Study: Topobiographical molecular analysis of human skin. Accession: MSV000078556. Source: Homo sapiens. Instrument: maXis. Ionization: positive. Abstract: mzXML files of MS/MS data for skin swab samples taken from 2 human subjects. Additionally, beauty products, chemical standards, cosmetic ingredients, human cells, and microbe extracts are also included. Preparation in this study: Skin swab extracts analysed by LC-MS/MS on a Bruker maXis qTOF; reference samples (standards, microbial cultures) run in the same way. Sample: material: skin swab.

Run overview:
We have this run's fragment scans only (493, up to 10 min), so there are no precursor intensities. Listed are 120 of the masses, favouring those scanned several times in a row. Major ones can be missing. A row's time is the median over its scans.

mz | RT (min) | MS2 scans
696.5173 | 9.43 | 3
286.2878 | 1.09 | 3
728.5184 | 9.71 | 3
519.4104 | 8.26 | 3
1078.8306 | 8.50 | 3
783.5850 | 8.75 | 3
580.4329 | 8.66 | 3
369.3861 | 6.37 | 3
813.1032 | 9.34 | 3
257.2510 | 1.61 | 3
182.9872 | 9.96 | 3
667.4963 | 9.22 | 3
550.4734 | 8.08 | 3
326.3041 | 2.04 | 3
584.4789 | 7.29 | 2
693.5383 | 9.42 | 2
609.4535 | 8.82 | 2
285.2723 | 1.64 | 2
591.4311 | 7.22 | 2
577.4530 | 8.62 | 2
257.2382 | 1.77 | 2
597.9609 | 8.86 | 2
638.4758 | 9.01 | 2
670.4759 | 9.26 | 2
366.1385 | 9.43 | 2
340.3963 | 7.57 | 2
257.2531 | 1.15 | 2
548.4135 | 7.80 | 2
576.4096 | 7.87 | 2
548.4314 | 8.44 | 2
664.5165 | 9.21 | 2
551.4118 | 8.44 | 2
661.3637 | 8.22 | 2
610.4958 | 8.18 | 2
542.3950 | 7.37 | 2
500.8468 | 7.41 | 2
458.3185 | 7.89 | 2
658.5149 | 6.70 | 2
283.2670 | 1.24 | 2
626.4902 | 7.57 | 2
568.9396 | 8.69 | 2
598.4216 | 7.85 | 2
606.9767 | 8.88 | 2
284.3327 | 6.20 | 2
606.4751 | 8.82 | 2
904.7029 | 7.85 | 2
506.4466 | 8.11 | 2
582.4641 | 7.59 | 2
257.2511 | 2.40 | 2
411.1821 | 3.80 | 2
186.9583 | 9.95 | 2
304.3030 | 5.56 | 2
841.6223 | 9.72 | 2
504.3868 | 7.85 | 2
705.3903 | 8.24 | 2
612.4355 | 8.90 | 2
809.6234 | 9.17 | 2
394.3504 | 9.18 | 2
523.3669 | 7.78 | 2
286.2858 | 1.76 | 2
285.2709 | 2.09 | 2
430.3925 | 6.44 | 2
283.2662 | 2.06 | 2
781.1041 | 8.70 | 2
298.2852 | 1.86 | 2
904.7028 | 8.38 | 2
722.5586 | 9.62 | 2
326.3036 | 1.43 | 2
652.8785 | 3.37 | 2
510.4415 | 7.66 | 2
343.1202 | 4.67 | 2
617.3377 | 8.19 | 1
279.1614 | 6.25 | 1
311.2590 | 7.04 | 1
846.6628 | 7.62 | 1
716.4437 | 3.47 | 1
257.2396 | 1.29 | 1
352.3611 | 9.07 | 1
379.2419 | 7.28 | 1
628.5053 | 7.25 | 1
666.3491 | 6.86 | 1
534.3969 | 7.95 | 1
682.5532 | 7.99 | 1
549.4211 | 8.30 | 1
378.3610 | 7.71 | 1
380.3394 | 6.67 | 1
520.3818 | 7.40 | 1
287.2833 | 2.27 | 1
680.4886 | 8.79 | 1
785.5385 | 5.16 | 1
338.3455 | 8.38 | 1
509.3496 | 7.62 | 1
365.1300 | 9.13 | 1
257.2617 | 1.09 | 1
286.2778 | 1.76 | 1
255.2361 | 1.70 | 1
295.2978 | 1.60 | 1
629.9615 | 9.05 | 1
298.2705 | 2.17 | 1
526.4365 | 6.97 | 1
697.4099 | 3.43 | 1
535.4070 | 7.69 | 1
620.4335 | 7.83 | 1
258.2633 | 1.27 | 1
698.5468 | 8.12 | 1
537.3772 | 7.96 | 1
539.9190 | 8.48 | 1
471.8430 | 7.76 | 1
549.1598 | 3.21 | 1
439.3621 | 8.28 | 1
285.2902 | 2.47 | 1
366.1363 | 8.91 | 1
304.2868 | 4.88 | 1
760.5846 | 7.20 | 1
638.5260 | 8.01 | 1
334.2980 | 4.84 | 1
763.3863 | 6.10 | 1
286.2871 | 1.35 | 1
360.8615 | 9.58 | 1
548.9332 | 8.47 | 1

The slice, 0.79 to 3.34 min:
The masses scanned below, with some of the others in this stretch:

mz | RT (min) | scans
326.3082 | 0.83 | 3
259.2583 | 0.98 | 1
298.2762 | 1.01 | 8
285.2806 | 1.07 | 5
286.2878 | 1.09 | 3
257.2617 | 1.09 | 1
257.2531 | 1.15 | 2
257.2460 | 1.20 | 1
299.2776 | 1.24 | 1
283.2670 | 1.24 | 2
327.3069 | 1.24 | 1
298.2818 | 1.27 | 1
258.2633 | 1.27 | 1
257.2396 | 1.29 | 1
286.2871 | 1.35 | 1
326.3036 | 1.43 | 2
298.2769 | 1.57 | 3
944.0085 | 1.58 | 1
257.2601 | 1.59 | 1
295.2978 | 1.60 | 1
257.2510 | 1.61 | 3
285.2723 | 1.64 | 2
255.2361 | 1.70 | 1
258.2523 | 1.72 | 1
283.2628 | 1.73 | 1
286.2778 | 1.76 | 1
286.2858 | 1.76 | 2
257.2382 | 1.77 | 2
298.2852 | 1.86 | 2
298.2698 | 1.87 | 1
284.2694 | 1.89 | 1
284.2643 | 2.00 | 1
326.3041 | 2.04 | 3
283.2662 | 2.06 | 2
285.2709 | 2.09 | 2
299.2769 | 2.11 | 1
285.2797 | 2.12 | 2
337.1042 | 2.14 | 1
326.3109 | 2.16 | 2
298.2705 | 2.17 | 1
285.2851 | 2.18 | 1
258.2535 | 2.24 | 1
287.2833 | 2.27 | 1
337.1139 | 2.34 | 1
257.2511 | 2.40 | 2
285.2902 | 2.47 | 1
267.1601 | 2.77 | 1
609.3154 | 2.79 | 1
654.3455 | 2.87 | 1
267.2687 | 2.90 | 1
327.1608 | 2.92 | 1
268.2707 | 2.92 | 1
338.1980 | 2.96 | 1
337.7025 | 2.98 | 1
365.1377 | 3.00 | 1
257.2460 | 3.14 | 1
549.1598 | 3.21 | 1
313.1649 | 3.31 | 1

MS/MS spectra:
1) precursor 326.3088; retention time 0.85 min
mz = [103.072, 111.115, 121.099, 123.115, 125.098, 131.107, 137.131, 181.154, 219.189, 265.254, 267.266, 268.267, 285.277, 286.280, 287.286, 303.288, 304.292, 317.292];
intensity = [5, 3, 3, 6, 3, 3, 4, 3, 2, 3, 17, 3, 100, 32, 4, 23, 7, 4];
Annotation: Ion formula probably C20H40NO2+.
Peaks: 285.277: C18H37O2+ loss of C2H3N; 267.266: C18H35O+ loss of C2H5NO; 123.115: C9H15+

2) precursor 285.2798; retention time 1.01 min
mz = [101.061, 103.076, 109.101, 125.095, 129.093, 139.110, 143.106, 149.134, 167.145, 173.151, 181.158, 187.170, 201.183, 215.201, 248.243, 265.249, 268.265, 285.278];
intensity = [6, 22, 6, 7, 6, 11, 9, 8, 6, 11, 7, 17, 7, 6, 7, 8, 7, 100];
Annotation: Ion formula probably C18H37O2+.
Peaks: 285.278: C18H37O2+ precursor; 215.201: C13H27O2+ loss of C5H10; 201.183: C12H25O2+ loss of C6H12; 187.170: C11H23O2+ loss of C7H14; 173.151: C10H21O2+; 143.106: C8H15O2+; 139.110: C9H15O+; 125.095: C8H13O+; 109.101: C8H13+; 103.076: C5H11O2+; 101.061: C5H9O2+

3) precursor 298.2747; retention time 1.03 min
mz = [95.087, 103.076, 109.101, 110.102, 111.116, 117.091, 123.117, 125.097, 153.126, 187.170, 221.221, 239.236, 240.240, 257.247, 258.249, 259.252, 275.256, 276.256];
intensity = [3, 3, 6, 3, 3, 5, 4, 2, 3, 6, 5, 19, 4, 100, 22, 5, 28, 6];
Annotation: Composition C18H36NO2+; not identified further.
Peaks: 257.247: C16H33O2+ loss of C2H3N; 239.236: C16H31O+ loss of C2H5NO; 187.170: C11H23O2+; 123.117: C9H15+; 117.091: C6H13O2+; 109.101: C8H13+

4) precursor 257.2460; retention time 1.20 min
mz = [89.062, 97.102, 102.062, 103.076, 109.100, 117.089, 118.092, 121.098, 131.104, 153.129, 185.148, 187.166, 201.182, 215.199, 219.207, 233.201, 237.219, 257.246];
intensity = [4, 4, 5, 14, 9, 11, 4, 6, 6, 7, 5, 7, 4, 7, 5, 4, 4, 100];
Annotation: Likely formula C16H32O2 ([M+H]+, ion C16H33O2+). Class: Fatty Acyls.
Peaks: 257.246: C16H33O2+ precursor; 215.199: C13H27O2+ loss of C3H6; 201.182: C12H25O2+ loss of C4H8; 187.166: C11H23O2+ loss of C5H10; 131.104: C7H15O2+; 117.089: C6H13O2+; 109.100: C8H13+; 103.076: C5H11O2+; 97.102: C7H13+
Chance of each structure for C16H32O2 [M+H]+: Methyl pentadecanoate, CCCCCCCCCCCCCCC(=O)OC, p=46%; something else, p=54%

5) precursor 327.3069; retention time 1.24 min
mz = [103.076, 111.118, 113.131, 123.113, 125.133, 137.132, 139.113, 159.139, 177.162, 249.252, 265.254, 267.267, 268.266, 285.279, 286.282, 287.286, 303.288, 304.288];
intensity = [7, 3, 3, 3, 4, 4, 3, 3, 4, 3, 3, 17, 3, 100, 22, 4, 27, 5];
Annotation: Ion formula probably C20H40NO2+. The selected precursor is its M+1 isotope peak.

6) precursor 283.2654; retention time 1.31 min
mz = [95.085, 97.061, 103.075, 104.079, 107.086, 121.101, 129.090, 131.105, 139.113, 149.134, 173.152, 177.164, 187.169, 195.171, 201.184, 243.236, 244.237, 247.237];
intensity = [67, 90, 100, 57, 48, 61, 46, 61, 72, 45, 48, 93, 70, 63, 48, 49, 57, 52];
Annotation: Ion formula probably C18H35O2+. Some main peaks are unassigned, so the spectrum may be mixed.

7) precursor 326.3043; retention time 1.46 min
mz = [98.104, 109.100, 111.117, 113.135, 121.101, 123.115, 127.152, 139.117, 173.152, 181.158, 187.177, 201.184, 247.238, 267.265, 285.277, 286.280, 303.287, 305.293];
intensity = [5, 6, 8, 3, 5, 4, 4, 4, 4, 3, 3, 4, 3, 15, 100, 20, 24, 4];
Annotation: Composition C20H40NO2+; not identified further.
Peaks: 285.277: C18H37O2+ loss of C2H3N; 267.265: C18H35O+ loss of C2H5NO; 201.184: C12H25O2+; 123.115: C9H15+; 121.101: C9H13+; 111.117: C8H15+; 109.100: C8H13+

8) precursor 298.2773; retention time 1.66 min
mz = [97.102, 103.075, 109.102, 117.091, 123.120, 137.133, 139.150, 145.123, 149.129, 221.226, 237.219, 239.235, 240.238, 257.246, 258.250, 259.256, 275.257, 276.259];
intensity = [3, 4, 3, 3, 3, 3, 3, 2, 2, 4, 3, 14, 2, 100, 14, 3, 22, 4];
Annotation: Composition C18H36NO2+; not identified further.
Peaks: 257.246: C16H33O2+ loss of C2H3N; 239.235: C16H31O+ loss of C2H5NO; 103.075: C5H11O2+

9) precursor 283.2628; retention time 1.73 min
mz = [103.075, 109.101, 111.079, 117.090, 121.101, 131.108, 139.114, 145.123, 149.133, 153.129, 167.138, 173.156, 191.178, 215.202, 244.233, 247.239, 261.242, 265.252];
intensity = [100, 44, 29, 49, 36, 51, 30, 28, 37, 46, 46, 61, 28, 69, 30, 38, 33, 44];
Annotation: Composition C18H35O2+; not identified further.
Peaks: 265.252: C18H33O+ loss of H2O; 247.239: C18H31+ loss of 2 H2O; 215.202: C13H27O2+ loss of C5H8; 149.133: C11H17+; 145.123: C8H17O2+; 131.108: C7H15O2+; 121.101: C9H13+; 117.090: C6H13O2+; 111.079: C7H11O+; 109.101: C8H13+; 103.075: C5H11O2+

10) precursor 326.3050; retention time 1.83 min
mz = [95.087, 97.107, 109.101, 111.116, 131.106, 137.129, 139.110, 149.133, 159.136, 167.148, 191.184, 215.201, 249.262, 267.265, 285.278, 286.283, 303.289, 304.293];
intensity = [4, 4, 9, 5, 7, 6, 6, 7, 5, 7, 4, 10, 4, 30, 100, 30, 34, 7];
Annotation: Composition C20H40NO2+; not identified further.
Peaks: 285.278: C18H37O2+ loss of C2H3N; 267.265: C18H35O+ loss of C2H5NO; 215.201: C13H27O2+; 159.136: C9H19O2+; 149.133: C11H17+; 139.110: C9H15O+; 131.106: C7H15O2+; 111.116: C8H15+; 109.101: C8H13+

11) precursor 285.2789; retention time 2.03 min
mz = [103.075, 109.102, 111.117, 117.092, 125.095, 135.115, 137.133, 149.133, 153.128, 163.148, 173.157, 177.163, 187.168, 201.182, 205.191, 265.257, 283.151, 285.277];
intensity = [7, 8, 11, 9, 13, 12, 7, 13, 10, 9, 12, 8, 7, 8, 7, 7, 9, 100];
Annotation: Composition C18H37O2+; not identified further.

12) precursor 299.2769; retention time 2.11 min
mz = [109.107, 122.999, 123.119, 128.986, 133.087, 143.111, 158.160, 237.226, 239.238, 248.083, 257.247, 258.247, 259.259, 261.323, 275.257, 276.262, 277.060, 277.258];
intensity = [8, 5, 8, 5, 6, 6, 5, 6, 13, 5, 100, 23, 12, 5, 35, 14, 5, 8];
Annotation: Ion formula probably C18H36NO2+. The selected precursor is its M+1 isotope peak.

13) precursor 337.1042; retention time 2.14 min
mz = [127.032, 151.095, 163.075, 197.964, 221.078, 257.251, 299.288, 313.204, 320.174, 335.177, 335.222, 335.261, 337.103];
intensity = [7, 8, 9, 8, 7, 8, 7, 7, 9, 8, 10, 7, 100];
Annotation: Composition C18H18NaO5+; not identified further. This ion alone may not settle the call.

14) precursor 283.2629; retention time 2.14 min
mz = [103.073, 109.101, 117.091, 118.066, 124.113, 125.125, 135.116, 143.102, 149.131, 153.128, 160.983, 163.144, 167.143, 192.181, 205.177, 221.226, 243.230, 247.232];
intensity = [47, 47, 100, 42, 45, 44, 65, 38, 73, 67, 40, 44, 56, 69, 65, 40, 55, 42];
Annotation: Composition C18H35O2+; not identified further.

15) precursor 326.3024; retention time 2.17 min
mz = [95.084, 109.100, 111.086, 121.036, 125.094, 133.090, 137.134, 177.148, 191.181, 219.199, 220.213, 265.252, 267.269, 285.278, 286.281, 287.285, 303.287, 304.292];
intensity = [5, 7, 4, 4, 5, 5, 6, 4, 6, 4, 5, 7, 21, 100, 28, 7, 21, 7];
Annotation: Ion formula probably C20H40NO2+. A better scan would help confirm this.
Peaks: 285.278: C18H37O2+ loss of C2H3N; 267.269: C18H35O+ loss of C2H5NO; 265.252: C18H33O+ loss of C2H7NO; 125.094: C8H13O+; 109.100: C8H13+; 95.084: C7H11+

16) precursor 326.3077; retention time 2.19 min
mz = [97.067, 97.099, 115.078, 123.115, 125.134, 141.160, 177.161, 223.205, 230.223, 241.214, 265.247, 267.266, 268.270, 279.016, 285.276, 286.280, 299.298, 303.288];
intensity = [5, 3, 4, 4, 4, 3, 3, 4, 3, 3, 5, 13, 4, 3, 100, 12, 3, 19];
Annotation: Ion formula probably C20H40NO2+.
Peaks: 285.276: C18H37O2+ loss of C2H3N; 267.266: C18H35O+ loss of C2H5NO

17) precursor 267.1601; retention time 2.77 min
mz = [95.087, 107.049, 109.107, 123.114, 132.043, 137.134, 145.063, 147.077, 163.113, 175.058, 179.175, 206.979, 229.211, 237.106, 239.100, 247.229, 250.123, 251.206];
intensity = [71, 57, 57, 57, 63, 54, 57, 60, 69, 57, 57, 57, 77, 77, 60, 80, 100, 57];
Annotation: Ion formula probably C15H23O4+. A better scan would help confirm this.

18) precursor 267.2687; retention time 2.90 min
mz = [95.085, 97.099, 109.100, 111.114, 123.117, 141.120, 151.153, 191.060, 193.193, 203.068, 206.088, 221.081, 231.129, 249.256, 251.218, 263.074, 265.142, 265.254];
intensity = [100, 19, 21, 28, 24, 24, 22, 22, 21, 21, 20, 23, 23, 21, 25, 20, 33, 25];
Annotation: Composition C18H35O+; not identified further.

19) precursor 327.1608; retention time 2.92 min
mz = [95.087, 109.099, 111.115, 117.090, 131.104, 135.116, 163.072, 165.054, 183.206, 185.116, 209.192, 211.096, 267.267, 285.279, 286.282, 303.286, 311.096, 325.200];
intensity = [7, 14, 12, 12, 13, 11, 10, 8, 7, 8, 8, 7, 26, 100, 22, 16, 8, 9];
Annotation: Composition C20H23O4+; not identified further. A better scan would help confirm this. Some main peaks are unassigned, so the spectrum may be mixed.

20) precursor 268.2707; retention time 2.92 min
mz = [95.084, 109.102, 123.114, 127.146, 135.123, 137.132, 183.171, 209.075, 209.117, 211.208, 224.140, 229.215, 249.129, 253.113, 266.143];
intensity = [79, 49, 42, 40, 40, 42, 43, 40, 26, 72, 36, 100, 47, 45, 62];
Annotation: Ion formula probably C18H35O+. The selected precursor is its M+1 isotope peak.

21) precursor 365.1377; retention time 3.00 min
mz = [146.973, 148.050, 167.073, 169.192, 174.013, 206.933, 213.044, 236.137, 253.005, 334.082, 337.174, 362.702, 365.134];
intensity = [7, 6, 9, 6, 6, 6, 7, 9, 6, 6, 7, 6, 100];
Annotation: Composition C20H22NaO5+; not identified further. This ion alone may not settle the call.

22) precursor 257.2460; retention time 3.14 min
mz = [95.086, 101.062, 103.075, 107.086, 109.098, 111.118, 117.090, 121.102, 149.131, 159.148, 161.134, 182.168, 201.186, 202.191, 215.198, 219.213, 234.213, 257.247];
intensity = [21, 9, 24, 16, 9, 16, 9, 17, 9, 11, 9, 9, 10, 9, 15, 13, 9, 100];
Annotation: Ion formula probably C16H33O2+.

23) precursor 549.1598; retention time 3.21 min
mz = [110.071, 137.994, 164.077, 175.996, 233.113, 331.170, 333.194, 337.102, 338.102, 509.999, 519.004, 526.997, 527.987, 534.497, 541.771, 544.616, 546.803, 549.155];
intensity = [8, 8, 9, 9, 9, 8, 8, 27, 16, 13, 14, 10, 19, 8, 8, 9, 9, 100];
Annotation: Ion formula probably C24H30NaO13+. This ion alone may not settle the call.

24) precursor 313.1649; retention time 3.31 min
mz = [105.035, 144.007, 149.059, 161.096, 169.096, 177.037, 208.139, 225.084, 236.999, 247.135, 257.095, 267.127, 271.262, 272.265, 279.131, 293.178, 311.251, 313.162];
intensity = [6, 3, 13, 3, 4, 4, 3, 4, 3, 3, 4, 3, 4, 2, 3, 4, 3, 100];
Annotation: Composition C14H26NaO6+; not identified further. This ion alone may not settle the call.

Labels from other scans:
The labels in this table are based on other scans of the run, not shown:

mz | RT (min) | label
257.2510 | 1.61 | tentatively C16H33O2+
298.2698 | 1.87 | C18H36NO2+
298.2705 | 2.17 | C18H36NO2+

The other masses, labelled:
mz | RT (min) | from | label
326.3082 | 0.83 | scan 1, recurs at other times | tentatively C20H40NO2+ (perhaps background, or a peak's tail)
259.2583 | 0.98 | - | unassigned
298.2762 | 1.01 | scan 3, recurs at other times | C18H36NO2+ (perhaps background, or a peak's tail)
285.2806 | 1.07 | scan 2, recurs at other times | tentatively C18H37O2+ (perhaps background, or a peak's tail)
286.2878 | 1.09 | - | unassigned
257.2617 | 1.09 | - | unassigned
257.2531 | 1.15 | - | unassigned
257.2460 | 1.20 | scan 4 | probably C16H32O2 [M+H]+
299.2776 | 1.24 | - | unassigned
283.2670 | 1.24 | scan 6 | tentatively C18H35O2+ (the spectrum may be mixed)
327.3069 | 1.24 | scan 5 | perhaps an isotope peak of C20H40NO2+
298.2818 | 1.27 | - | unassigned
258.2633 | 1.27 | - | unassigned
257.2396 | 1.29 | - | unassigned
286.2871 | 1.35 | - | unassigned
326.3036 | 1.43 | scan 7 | C20H40NO2+
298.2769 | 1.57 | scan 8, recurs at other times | C18H36NO2+ (perhaps background, or a peak's tail)
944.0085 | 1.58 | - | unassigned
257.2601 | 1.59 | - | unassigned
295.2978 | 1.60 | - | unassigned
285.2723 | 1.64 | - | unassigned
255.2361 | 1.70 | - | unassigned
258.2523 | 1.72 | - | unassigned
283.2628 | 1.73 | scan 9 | C18H35O2+
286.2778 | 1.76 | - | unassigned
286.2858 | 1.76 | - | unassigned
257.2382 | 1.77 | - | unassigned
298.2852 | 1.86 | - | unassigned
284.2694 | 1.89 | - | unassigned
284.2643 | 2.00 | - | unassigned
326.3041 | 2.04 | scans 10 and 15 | C20H40NO2+
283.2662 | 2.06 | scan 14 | probably C18H35O2+
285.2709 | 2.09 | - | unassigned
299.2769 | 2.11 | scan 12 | perhaps an isotope peak of C18H36NO2+
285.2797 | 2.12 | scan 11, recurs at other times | probably C18H37O2+ (perhaps background, or a peak's tail)
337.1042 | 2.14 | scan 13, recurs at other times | probably C18H18NaO5+ (perhaps background, or a peak's tail)
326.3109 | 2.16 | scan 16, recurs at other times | tentatively C20H40NO2+ (perhaps background, or a peak's tail)
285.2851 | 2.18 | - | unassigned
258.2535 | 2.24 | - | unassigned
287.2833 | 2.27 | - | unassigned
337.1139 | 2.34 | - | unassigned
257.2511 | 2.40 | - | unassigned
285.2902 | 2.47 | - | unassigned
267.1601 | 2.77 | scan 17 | tentatively C15H23O4+
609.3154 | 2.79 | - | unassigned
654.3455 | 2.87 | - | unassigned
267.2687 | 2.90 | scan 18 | probably C18H35O+
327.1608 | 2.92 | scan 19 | probably C20H23O4+ (the spectrum may be mixed)
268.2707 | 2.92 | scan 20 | perhaps an isotope peak of C18H35O+
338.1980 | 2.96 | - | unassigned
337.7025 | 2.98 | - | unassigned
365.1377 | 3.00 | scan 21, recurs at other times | probably C20H22NaO5+ (perhaps background, or a peak's tail)
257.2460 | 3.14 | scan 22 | tentatively C16H33O2+
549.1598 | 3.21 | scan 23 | tentatively C24H30NaO13+
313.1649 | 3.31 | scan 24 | probably C14H26NaO6+